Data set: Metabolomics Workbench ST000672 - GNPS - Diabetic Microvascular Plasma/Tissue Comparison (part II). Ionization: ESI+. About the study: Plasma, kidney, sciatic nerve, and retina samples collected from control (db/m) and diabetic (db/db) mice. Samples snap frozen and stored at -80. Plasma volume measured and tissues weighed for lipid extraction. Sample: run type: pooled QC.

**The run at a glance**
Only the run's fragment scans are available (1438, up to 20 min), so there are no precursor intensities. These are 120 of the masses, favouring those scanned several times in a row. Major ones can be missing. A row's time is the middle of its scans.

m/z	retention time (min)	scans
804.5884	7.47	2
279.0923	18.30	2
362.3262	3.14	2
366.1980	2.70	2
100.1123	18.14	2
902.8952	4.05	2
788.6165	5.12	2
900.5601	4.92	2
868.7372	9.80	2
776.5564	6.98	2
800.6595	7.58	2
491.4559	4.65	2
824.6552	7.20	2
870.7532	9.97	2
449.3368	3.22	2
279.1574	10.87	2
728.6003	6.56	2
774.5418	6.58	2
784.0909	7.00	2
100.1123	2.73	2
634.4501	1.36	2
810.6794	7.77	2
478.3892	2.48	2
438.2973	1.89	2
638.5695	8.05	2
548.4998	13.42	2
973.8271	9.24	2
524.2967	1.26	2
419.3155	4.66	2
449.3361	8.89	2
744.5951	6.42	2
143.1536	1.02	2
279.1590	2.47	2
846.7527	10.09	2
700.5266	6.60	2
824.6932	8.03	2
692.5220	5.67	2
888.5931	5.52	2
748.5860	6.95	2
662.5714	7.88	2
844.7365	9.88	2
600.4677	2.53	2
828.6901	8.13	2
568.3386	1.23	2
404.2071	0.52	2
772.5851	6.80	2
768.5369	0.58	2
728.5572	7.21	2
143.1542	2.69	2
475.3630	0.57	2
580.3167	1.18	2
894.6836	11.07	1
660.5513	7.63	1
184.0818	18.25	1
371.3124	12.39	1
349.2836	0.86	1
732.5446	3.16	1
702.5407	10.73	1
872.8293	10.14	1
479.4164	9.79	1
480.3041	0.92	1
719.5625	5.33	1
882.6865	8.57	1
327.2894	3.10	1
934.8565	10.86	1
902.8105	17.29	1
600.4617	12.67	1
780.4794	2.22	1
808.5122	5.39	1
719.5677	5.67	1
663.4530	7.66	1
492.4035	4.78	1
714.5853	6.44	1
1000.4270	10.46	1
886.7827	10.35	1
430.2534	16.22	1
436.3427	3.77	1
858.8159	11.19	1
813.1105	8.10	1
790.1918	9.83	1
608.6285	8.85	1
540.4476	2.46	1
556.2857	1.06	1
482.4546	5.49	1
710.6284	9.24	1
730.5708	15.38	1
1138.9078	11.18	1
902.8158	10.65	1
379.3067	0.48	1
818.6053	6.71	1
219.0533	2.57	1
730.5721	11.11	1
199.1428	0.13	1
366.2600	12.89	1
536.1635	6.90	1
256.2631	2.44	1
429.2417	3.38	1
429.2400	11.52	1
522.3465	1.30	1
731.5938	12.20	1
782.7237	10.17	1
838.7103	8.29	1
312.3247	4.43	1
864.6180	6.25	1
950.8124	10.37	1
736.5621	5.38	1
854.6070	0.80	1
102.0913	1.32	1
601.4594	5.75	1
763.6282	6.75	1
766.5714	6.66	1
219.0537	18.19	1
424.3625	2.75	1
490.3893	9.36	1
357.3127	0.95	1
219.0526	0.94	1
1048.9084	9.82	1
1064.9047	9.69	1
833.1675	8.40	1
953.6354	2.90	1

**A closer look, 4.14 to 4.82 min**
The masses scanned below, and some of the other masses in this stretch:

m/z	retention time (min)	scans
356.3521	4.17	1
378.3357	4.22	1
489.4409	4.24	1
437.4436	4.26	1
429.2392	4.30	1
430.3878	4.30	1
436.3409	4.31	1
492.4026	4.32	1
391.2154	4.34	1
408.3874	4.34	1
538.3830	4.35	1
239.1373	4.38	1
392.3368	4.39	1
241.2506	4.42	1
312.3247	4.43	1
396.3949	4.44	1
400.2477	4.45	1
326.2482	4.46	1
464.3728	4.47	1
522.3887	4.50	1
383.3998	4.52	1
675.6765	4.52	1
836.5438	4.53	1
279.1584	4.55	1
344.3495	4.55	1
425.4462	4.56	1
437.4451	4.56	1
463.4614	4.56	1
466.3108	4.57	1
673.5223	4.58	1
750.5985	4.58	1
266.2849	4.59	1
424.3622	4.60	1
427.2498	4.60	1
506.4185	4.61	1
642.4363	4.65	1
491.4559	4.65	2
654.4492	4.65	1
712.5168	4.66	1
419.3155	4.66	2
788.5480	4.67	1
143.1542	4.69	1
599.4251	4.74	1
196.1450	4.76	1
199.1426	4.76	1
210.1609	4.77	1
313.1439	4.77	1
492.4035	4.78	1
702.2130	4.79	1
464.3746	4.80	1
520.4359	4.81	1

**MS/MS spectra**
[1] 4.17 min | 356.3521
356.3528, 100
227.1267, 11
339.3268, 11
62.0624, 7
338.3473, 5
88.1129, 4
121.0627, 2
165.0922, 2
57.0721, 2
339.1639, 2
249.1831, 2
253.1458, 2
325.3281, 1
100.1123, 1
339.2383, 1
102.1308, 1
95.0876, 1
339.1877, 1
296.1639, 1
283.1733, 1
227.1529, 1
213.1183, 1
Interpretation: Likely formula C22H45NO2 ([M+H]+, ion C22H46NO2+).

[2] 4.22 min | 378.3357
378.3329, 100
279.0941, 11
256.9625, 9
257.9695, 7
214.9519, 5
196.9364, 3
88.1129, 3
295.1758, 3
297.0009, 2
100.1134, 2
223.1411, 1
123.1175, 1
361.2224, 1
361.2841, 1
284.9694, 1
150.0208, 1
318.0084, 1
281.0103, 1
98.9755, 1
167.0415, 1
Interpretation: Appears at about the same time as scan 1, and together they fit one molecule, C22H45NO2, as [M+H]+ there and [M+Na]+ here. So this ion is probably C22H45NNaO2+.

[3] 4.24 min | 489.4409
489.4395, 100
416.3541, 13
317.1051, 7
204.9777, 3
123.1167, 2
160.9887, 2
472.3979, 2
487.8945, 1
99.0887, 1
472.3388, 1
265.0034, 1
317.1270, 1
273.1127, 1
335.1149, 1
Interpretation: Best ion formula, uncertain: C31H57N2O2+. Confidence 0.66.
Peaks: m/z 123.1167 C9H15+; m/z 416.3541 C27H46NO2+; m/z 489.4395 C31H57N2O2+ (precursor)

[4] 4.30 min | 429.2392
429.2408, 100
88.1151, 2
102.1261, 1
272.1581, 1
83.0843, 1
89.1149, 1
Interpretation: Best ion formula, uncertain: C24H38KO4+. Another ion of the same compound would help confirm this.

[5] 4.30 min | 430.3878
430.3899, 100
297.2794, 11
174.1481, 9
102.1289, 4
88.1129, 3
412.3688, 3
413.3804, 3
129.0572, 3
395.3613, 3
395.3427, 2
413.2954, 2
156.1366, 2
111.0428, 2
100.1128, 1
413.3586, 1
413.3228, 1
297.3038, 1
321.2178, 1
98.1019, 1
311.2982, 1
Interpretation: Best ion formula, uncertain: C25H52NO4+. A better scan would help confirm this. Confidence 0.75.
Peaks: m/z 88.1129 C5H14N+; m/z 100.1128 C6H14N+; m/z 102.1289 C6H16N+; m/z 174.1481 C9H20NO2+; m/z 297.2794 C19H37O2+; m/z 430.3899 C25H52NO4+ (precursor)

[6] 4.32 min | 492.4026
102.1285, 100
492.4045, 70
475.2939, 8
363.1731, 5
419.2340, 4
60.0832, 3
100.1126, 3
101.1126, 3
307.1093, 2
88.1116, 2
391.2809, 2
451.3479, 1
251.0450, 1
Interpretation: Small ions: 102.1285 C6H16N+. Formula candidates: C30H54NO4+, score 0.48. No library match.

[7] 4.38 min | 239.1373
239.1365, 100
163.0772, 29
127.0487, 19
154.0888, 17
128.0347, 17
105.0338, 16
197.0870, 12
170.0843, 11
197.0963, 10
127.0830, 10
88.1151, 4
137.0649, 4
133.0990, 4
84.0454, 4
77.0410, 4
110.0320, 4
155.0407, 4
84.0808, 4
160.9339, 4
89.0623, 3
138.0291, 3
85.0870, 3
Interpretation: Small ions: 84.0808 C5H10N+, 84.0454 C4H6NO+. Formula: undetermined. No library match.

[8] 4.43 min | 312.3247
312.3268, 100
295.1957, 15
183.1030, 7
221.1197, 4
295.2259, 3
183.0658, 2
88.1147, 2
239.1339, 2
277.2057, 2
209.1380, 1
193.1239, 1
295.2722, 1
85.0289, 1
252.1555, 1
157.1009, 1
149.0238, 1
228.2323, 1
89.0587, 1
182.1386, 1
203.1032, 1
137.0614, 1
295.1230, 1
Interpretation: Small ions: 85.0289 C4H5O2+. Formula: undetermined. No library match.

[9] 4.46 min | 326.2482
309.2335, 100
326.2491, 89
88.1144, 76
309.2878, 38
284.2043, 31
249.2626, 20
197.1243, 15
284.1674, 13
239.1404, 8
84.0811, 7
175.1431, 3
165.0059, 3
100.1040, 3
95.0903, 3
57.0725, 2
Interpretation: Best ion formula, uncertain: C22H32NO+. A better scan would help confirm this.

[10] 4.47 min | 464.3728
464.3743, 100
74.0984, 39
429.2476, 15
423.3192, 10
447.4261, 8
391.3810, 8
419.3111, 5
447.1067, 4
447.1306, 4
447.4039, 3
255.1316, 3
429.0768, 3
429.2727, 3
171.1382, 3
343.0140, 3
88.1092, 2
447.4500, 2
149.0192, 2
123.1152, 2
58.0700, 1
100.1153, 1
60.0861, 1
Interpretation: Best ion formula, uncertain: C28H50NO4+. A better scan would help confirm this.

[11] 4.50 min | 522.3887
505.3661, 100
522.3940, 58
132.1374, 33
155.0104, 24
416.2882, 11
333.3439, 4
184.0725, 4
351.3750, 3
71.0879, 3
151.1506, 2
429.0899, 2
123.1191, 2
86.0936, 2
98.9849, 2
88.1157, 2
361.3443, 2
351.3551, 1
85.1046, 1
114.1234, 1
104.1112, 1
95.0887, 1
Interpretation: Losses from the precursor: NH3 to 505.3661. Formula candidates: C27H57NO6P+, score 0.50. Top candidate: [M+H]+ of C27H56NO6P. Under C27H57NO6P+: fragments: 505.3661 C27H54O6P+, 155.0104 C3H8O5P+, 132.1374 C7H18NO+. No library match.

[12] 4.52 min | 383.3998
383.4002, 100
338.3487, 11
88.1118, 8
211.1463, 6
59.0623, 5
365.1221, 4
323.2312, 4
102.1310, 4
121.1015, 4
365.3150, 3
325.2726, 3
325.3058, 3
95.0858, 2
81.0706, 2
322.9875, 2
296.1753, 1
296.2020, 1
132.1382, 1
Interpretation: Best ion formula, uncertain: C24H51N2O+. A better scan would help confirm this.

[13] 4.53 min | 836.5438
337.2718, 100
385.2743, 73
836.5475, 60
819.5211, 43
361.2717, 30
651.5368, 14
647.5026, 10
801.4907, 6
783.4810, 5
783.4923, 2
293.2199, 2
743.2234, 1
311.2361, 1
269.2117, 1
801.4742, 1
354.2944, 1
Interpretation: The ion is C46H79NO10P+. Confidence 0.99. Likely class: Glycerophospholipids.
Peaks: m/z 361.2717 C23H37O3+; m/z 819.5211 C46H76O10P+; m/z 836.5475 C46H79NO10P+ (precursor)

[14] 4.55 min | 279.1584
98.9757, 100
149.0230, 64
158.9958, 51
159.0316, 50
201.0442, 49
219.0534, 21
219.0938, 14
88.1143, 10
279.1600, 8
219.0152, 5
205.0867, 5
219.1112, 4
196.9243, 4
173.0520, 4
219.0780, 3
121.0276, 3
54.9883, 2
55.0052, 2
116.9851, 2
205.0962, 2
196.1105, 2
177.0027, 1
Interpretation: Probably not a sample metabolite as such: calcium adduct ion, CaC10H27N2O4+. Confidence 0.73.

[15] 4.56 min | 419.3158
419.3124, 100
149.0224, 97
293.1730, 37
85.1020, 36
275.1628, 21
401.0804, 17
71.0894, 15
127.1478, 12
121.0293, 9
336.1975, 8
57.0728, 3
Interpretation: Small ions: 127.1478 C9H19+, 85.1020 C6H13+. Formula: undetermined. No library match.

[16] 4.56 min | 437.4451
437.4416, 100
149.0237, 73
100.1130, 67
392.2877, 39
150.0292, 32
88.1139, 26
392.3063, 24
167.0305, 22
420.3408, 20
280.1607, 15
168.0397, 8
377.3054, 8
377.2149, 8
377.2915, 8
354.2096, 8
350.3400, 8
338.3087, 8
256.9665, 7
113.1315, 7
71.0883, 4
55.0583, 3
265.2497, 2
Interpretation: Small ions: 168.0397 C6H6N3O3+, 113.1315 C8H17+, 100.1130 C6H14N+. Formula: undetermined. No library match.

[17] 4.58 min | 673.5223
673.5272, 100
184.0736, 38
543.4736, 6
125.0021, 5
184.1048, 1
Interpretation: Likely formula C37H73N2O6P ([M+H]+, ion C37H74N2O6P+). Confidence 0.82.
Peaks: m/z 184.0736 C5H15NO4P+; m/z 673.5272 C37H74N2O6P+ (precursor)

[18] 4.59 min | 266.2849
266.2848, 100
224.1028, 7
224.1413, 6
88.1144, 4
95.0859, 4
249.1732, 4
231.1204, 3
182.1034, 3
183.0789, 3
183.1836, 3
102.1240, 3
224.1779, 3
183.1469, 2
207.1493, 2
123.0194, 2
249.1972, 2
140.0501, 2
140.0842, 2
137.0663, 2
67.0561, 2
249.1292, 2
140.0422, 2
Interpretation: Small ions: 95.0859 C7H11+. Formula: undetermined. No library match.

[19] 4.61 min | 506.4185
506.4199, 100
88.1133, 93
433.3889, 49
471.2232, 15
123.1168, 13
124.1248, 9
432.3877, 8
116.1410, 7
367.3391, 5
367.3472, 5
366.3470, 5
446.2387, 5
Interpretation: Formula candidates: C31H56NO4+, score 0.58. Under C31H56NO4+: assigned product ions: 123.1168 C9H15+, 88.1133 C5H14N+. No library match.

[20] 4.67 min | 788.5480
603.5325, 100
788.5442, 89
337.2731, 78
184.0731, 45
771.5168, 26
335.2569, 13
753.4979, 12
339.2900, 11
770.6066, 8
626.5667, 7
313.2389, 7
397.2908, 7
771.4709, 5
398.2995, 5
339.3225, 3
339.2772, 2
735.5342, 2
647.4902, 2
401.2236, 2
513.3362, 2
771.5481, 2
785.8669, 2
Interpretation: Best ion formula, uncertain: C42H79NO10P+. Confidence 0.85. Likely class: Glycerophospholipids. A better scan would help confirm this.
Peaks: m/z 184.0731 C5H15NO4P+; m/z 313.2389 C18H33O4+; m/z 335.2569 C21H35O3+; m/z 337.2731 C21H37O3+; m/z 339.2900 C21H39O3+; m/z 397.2908 C30H37+; m/z 603.5325 C39H71O4+; m/z 626.5667 C38H77NO3P+; m/z 771.5168 C42H76O10P+; m/z 788.5442 C42H79NO10P+ (precursor)

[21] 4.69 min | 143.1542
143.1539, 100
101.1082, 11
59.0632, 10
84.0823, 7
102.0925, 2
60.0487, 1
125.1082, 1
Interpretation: Likely formula C8H18N2 ([M+H]+, ion C8H19N2+).

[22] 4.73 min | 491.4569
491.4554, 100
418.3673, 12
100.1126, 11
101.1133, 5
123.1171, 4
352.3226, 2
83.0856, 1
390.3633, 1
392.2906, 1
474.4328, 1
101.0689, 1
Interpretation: Tentatively CCCCCCCCCCCCCCCCCCC1CC(=O)N(C2CC(C)(C)NC(C)(C)C2)C1=O or a related isomer (C31H58N2O2, [M+H]+). Confidence 0.70.
Peaks: m/z 83.0856 C6H11+; m/z 100.1126 C6H14N+; m/z 123.1171 C9H15+; m/z 352.3226 C22H42NO2+; m/z 418.3673 C27H48NO2+; m/z 474.4328 C31H56NO2+; m/z 491.4554 C31H59N2O2+ (precursor)

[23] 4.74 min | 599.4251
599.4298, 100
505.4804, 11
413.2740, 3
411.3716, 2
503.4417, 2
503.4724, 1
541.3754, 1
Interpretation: Best ion formula, uncertain: C35H60NaO6+. Another ion of the same compound would help confirm this.

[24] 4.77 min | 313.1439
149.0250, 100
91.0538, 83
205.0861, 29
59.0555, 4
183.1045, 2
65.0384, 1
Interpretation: The ion is C19H21O4+. Confidence 1.00. Likely class: Benzene and substituted derivatives.
Peaks: m/z 91.0538 C7H7+; m/z 205.0861 C12H13O3+

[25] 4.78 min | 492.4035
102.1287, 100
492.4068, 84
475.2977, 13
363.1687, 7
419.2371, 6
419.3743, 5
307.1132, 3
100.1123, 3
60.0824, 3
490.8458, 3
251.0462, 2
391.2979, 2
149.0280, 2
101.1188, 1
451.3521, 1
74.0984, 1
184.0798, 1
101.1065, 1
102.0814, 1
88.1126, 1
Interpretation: Best ion formula, uncertain: C30H54NO4+. A better scan would help confirm this. Confidence 0.80.

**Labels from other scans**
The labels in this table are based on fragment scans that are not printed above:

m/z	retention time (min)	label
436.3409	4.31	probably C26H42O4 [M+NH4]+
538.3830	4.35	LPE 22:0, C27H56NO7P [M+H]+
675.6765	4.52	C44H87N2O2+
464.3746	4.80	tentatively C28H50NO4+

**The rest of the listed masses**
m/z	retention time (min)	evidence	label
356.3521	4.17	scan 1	probably C22H45NO2 [M+H]+
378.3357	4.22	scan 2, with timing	probably [M+Na]+ of the molecule that gives 356.3521 (C22H45NO2)
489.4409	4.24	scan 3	tentatively C31H57N2O2+
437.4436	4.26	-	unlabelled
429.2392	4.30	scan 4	tentatively C24H38KO4+
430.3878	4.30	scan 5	tentatively C25H52NO4+
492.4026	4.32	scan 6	unlabelled
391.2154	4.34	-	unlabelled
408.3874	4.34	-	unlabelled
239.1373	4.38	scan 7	unlabelled
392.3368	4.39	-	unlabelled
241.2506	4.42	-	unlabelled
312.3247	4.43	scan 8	unlabelled
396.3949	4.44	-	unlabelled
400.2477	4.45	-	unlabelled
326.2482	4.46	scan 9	tentatively C22H32NO+
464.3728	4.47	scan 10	tentatively C28H50NO4+
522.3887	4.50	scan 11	unlabelled
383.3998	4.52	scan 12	tentatively C24H51N2O+
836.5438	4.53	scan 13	C46H79NO10P+
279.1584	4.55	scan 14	probably a calcium adduct ion
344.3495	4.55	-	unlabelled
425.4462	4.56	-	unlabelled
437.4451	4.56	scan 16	unlabelled
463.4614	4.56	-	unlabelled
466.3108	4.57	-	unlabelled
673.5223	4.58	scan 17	probably C37H73N2O6P [M+H]+
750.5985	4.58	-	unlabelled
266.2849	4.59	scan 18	unlabelled
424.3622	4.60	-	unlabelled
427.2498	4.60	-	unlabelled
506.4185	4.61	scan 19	unlabelled
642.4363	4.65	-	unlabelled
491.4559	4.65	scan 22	tentatively CCCCCCCCCCCCCCCCCCC1CC(=O)N(C2CC(C)(C)NC(C)(C)C2)C1=O or an isomer, C31H58N2O2 [M+H]+, usually a lab contaminant
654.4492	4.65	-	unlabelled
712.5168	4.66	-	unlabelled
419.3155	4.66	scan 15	unlabelled
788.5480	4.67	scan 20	tentatively C42H79NO10P+
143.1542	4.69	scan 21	probably C8H18N2 [M+H]+
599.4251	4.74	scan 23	tentatively C35H60NaO6+
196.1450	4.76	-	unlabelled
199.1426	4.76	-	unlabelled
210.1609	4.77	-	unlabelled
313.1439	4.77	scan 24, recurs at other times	C19H21O4+ (perhaps background, or a peak's tail)
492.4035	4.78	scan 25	tentatively C30H54NO4+
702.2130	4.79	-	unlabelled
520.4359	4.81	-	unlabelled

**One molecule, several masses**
- At 4.17 min, 2 masses probably come from one molecule, C22H45NO2: 356.3521 [M+H]+ and 378.3357 [M+Na]+.